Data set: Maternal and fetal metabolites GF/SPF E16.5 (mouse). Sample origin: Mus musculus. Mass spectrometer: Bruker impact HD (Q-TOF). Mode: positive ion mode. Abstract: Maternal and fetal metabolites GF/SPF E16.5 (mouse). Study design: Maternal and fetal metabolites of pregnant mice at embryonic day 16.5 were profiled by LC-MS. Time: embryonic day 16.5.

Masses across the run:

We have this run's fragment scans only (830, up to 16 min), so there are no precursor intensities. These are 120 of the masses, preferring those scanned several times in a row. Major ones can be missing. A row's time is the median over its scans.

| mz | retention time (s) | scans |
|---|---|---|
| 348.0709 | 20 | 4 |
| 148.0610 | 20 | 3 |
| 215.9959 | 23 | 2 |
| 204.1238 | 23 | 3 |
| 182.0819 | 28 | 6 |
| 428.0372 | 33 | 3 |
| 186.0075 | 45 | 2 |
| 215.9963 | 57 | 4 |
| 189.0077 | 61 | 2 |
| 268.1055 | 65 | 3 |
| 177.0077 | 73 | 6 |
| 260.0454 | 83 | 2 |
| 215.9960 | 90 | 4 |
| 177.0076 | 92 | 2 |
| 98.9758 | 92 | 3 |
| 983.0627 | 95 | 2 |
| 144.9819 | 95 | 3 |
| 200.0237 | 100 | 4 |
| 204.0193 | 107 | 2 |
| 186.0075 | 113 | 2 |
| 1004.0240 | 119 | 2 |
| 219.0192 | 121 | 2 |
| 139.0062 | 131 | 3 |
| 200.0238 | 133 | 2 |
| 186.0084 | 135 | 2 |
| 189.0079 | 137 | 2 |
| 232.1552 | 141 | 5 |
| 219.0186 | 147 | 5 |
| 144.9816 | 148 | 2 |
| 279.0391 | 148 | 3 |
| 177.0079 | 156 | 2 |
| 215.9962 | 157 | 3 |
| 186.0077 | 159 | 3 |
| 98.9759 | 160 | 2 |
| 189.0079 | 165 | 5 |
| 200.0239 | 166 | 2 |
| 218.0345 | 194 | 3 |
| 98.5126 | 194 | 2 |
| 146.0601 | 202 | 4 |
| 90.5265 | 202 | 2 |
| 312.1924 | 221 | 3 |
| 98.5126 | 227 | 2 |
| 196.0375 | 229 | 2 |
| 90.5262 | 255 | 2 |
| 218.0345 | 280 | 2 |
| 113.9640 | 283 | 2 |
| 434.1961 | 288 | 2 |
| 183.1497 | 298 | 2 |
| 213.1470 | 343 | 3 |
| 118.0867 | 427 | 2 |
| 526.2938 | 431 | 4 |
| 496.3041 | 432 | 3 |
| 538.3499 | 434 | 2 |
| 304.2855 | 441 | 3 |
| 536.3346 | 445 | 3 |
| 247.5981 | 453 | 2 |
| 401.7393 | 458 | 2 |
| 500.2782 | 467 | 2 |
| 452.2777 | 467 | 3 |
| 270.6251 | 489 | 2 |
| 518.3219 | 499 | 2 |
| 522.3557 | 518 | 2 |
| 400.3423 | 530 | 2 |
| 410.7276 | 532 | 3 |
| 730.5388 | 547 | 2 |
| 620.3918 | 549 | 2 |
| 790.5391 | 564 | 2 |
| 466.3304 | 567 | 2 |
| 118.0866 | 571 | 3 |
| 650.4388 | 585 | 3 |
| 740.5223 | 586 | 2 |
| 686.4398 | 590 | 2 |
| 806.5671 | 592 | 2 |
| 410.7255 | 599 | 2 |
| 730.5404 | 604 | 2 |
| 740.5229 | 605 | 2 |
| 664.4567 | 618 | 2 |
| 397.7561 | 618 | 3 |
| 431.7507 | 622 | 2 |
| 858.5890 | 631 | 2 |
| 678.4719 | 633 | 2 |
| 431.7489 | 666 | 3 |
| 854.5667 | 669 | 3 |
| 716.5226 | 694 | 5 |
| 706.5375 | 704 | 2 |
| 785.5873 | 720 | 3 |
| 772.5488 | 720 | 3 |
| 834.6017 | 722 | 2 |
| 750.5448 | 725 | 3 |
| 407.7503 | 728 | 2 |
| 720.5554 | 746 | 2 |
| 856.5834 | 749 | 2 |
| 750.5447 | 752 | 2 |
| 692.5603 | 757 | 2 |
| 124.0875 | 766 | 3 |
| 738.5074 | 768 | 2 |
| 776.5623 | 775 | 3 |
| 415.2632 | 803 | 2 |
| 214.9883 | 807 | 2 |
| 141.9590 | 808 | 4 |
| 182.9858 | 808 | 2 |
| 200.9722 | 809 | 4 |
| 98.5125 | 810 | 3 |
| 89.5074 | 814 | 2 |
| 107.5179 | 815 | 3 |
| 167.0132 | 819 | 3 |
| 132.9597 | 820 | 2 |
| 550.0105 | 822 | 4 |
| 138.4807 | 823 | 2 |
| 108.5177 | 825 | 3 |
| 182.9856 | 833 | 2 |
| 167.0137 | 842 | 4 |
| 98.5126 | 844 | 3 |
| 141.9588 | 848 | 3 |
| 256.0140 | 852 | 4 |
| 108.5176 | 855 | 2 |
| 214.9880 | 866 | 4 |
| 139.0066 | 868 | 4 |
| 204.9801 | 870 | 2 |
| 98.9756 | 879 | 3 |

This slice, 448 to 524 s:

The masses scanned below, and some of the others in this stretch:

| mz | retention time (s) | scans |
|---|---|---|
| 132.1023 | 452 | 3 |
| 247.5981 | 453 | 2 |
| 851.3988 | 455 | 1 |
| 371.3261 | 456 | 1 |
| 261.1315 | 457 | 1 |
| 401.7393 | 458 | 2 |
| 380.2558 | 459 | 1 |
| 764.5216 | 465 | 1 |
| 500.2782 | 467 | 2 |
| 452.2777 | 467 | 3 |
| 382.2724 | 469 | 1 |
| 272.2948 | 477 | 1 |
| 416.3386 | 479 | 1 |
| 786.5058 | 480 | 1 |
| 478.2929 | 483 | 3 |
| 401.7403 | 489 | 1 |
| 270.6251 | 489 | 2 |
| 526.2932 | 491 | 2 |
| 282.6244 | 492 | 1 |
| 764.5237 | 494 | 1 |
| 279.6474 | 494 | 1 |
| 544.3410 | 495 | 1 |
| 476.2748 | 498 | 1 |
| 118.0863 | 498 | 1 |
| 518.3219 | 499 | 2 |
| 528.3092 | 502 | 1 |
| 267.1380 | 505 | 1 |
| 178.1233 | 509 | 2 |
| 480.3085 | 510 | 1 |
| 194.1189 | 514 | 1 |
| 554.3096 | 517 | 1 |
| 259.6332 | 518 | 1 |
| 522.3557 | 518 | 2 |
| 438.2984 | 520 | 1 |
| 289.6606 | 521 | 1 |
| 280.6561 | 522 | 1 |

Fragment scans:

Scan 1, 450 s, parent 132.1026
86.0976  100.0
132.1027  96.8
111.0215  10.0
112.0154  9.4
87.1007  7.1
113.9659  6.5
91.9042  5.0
Tentative composition C6H14NO2+. This scan alone may not settle the call.

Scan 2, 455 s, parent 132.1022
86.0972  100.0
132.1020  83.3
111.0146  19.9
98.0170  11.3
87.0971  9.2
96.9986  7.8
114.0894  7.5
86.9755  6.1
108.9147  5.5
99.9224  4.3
Likely formula C6H13NO2 ([M+H]+, ion C6H14NO2+). (p = 0.93). Class: Carboxylic acids and derivatives. This scan alone may not settle the call.
Chance of each structure for C6H13NO2 [M+H]+:
Leucine, CC(C)CC(N)C(=O)O 0.47
Isoleucine, CCC(C)C(N)C(=O)O 0.06
something else 0.47
Peaks:
m/z 86.0972 C5H12N+ (CH2O2 lost)
m/z 132.1020 C6H14NO2+ precursor

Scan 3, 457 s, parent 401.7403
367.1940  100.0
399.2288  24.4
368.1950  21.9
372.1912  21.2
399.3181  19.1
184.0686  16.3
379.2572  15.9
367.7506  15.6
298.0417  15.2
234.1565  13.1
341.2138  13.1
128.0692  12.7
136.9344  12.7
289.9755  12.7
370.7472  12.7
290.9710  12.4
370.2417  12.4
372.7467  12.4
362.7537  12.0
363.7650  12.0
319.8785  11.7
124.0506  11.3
Losses from the precursor: H2S to 367.7506.

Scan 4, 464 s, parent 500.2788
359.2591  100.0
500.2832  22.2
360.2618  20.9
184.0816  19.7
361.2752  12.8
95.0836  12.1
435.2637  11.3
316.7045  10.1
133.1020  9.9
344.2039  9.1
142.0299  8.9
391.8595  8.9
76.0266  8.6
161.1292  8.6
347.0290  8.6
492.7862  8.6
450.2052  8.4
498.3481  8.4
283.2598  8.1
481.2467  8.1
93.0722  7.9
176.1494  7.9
Lipid: LPE 20:5 (C25H42NO7P, [M+H]+).
Peaks:
m/z 359.2591 C23H35O3+ (C2H8NO4P lost)
m/z 361.2752 C23H37O3+ (C2H6NO4P lost)

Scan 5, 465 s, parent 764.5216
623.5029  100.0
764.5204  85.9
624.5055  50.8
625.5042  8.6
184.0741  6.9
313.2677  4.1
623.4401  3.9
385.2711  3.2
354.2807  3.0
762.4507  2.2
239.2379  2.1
Ion formula C43H75NO8P+; adduct and structure open. (p = 0.99). Class: Glycerophospholipids.
Peaks:
m/z 623.5029 C41H67O4+ (C2H8NO4P lost)
m/z 764.5204 C43H75NO8P+ precursor

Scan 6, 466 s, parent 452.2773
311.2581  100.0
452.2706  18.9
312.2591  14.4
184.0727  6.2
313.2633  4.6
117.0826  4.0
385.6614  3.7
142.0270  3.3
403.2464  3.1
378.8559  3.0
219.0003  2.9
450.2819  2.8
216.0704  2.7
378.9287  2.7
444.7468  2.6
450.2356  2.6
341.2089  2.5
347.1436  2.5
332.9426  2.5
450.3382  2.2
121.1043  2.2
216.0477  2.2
Ion formula C21H43NO7P+; adduct and structure open. (p = 0.99). Class: Glycerophospholipids.
Peaks:
m/z 184.0727 C5H15NO4P+
m/z 311.2581 C19H35O3+ (C2H8NO4P lost)
m/z 452.2706 C21H43NO7P+ precursor

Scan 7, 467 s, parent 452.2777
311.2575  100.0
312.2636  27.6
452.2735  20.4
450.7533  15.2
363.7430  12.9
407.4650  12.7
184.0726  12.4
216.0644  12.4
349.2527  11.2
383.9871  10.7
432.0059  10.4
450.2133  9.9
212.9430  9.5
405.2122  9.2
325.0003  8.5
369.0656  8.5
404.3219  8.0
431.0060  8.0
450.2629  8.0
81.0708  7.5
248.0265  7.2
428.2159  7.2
Tentative composition C21H43NO7P+.

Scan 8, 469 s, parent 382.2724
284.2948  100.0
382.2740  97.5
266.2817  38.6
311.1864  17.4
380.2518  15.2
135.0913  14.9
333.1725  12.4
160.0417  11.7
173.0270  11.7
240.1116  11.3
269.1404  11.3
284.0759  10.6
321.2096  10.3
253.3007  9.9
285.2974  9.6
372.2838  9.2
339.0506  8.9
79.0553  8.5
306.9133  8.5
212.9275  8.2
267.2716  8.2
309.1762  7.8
Losses from the precursor: H3PO4 to 284.2948.

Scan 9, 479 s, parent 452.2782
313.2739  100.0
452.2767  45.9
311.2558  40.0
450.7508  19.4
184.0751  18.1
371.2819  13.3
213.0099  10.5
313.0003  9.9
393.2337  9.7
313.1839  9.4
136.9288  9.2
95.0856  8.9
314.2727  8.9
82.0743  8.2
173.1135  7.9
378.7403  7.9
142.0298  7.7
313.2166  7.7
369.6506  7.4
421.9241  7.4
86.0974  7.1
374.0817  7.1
Tentative composition C21H43NO7P+. (p = 0.58).
Peaks:
m/z 95.0856 C7H11+
m/z 184.0751 C12H10NO+
m/z 311.2558 C19H35O3+ (C2H8NO4P lost)
m/z 313.2739 C19H37O3+ (C2H6NO4P lost)
m/z 452.2767 C21H43NO7P+ precursor

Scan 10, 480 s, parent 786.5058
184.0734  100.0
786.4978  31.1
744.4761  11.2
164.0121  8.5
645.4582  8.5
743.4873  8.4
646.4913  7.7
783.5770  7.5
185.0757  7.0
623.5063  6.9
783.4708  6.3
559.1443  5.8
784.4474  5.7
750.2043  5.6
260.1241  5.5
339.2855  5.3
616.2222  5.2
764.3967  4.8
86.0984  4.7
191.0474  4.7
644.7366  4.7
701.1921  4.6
Ion formula C43H74NNaO8P+; adduct and structure open. (p = 0.93). Class: Glycerophospholipids. This ion alone may not settle the call.
Peaks:
m/z 339.2855 C19H40NaO3+
m/z 786.4978 C43H74NNaO8P+ precursor

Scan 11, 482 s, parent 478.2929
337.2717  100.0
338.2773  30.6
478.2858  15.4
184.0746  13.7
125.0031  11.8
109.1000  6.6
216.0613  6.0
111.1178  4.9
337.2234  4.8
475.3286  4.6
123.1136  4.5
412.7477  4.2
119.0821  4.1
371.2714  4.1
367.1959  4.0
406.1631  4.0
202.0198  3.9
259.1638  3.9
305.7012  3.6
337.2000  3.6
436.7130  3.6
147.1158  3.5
Ion formula C23H45NO7P+; adduct and structure open. (p = 0.99). Class: Glycerophospholipids.
Peaks:
m/z 109.1000 C8H13+
m/z 216.0613 C5H15NO6P+
m/z 337.2717 C21H37O3+ (C2H8NO4P lost)
m/z 371.2714 C21H40O3P+ (C2H5NO4 lost)
m/z 478.2858 C23H45NO7P+ precursor

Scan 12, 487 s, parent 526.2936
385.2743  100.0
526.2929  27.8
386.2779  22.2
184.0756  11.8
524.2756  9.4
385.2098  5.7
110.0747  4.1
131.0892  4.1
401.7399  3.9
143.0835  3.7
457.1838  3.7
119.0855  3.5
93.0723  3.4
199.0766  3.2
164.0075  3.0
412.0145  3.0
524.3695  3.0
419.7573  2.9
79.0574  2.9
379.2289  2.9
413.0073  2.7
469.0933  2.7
Ion formula C27H45NO7P+; adduct and structure open. (p = 0.95). Class: Glycerophospholipids.
Peaks:
m/z 184.0756 C12H10NO+
m/z 385.2098 C20H34O5P+ (C7H11NO2 lost)
m/z 385.2743 C25H37O3+ (C2H8NO4P lost)
m/z 526.2929 C27H45NO7P+ precursor

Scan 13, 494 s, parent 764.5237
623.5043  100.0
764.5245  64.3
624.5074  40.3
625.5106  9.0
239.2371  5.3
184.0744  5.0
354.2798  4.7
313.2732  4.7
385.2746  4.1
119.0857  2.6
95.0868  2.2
Ion formula C43H75NO8P+; adduct and structure open. (p = 0.99). Class: Glycerophospholipids.
Peaks:
m/z 239.2371 C16H31O+
m/z 313.2732 C19H37O3+
m/z 354.2798 C24H36NO+
m/z 385.2746 C25H37O3+
m/z 623.5043 C41H67O4+ (C2H8NO4P lost)
m/z 764.5245 C43H75NO8P+ precursor

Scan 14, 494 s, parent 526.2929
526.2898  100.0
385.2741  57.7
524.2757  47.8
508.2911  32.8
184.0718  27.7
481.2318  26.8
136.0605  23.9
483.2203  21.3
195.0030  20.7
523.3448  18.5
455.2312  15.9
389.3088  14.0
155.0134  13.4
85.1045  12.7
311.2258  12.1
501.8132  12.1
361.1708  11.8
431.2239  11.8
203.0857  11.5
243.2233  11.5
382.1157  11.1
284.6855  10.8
Tentative composition C27H45NO7P+.

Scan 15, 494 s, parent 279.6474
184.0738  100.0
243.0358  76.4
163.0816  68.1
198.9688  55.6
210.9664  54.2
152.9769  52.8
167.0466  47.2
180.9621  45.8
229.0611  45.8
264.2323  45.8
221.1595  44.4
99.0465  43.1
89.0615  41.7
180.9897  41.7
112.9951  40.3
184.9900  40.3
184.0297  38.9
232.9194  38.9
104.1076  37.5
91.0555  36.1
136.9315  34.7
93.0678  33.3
No annotation.

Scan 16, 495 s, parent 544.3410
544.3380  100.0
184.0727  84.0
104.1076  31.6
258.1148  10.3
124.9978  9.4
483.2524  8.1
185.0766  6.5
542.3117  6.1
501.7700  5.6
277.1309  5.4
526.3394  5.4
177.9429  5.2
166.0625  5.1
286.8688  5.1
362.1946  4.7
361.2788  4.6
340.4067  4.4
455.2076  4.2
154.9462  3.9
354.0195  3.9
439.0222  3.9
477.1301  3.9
[M+H]+ of LPC 20:4, C28H50NO7P (rule-based lipid annotation). The chain is known only by its carbons and double bonds.
Peaks:
m/z 104.1076 C5H14NO+
m/z 166.0625 C5H13NO3P+
m/z 184.0727 C5H15NO4P+
m/z 544.3380 C28H51NO7P+ precursor

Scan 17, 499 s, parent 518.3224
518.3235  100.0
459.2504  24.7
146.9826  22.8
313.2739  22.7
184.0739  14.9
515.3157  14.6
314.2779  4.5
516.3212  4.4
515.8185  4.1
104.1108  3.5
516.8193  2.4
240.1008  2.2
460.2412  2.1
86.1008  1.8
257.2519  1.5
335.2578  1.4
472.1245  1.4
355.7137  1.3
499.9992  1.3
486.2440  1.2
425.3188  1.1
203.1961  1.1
Ion formula C24H50NNaO7P+; adduct and structure open. (p = 0.96). Class: Glycerophospholipids. This scan alone may not settle the call.
Peaks:
m/z 146.9826 C4H4O4P+
m/z 313.2739 C19H37O3+
m/z 335.2578 C21H35O3+
m/z 460.2412 C20H40NNaO7P+ (C4H10 lost)

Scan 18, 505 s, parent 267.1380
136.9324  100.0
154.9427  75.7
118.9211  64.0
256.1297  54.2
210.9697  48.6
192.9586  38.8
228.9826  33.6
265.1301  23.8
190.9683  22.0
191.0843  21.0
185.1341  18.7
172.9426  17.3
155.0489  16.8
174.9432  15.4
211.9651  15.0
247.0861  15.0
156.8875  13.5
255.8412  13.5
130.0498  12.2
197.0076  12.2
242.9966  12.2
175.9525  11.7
Unknown.

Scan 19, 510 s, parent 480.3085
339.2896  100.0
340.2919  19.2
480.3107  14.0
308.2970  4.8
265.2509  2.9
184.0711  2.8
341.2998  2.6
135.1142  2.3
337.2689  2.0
[M+H]+ of LPE 18:1, C23H46NO7P (rule-based lipid annotation).
Peaks:
m/z 339.2896 C21H39O3+ (C2H8NO4P lost)
m/z 480.3107 C23H47NO7P+ precursor

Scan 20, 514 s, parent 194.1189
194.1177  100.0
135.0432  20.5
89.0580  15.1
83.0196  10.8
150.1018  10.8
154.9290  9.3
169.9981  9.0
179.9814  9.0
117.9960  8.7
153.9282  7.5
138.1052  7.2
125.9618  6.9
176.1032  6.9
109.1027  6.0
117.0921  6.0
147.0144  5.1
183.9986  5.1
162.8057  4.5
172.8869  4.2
Tentative composition C11H16NO2+. This scan alone may not settle the call.

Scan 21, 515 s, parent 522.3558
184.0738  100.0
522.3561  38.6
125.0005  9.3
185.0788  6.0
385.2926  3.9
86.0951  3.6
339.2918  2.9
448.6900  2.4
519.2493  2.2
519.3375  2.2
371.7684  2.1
Ion formula C26H53NO7P+; adduct and structure open. (p = 0.98). Class: Glycerophospholipids. This scan alone may not settle the call.
Peaks:
m/z 125.0005 C2H6O4P+
m/z 522.3561 C26H53NO7P+ precursor

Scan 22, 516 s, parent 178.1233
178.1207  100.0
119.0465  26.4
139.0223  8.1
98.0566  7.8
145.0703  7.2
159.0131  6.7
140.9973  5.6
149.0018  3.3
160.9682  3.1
Tentative composition C11H16NO+. This scan alone may not settle the call.

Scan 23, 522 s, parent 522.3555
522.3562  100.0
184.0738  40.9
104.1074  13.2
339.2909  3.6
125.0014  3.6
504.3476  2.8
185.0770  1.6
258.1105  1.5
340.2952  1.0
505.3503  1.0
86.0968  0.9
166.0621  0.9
Level 3: LPC 18:1 | C26H52NO7P | [M+H]+.
Peaks:
m/z 104.1074 C5H14NO+
m/z 522.3562 C26H53NO7P+ precursor

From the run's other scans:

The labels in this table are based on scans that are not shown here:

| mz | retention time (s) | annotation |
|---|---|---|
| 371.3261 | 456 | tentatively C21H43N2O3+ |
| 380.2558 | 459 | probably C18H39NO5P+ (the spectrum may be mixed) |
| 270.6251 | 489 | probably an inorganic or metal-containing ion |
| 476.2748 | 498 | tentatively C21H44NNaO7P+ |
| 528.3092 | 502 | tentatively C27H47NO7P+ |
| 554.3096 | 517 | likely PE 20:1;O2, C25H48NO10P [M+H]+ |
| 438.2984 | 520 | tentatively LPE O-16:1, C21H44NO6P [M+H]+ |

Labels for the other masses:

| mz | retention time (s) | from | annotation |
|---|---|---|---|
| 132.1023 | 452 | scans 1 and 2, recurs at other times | probably C6H13NO2 [M+H]+ (perhaps background, or a peak's tail) |
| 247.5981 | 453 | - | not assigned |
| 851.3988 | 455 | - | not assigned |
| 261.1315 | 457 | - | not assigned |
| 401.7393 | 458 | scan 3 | not assigned |
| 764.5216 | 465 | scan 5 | C43H75NO8P+ |
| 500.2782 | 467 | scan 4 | LPE 20:5, C25H42NO7P [M+H]+ |
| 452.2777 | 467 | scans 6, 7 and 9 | C21H43NO7P+ |
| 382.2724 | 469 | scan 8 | not assigned |
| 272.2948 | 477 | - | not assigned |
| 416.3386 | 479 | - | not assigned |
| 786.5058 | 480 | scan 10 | probably C43H74NNaO8P+ |
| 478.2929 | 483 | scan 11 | C23H45NO7P+ |
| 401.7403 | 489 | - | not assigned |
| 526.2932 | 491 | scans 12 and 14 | C27H45NO7P+ |
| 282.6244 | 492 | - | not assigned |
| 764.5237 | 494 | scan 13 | C43H75NO8P+ |
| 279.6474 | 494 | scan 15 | not assigned |
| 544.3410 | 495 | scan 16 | LPC 20:4, C28H50NO7P [M+H]+ |
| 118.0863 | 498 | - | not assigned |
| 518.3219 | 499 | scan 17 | probably C24H50NNaO7P+ |
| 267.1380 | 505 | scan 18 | not assigned |
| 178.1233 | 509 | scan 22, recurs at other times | tentatively C11H16NO+ (perhaps background, or a peak's tail) |
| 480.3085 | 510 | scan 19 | LPE 18:1, C23H46NO7P [M+H]+ |
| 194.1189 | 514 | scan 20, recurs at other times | tentatively C11H16NO2+ (perhaps background, or a peak's tail) |
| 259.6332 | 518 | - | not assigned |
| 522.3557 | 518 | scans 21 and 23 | LPC 18:1, C26H52NO7P [M+H]+ |
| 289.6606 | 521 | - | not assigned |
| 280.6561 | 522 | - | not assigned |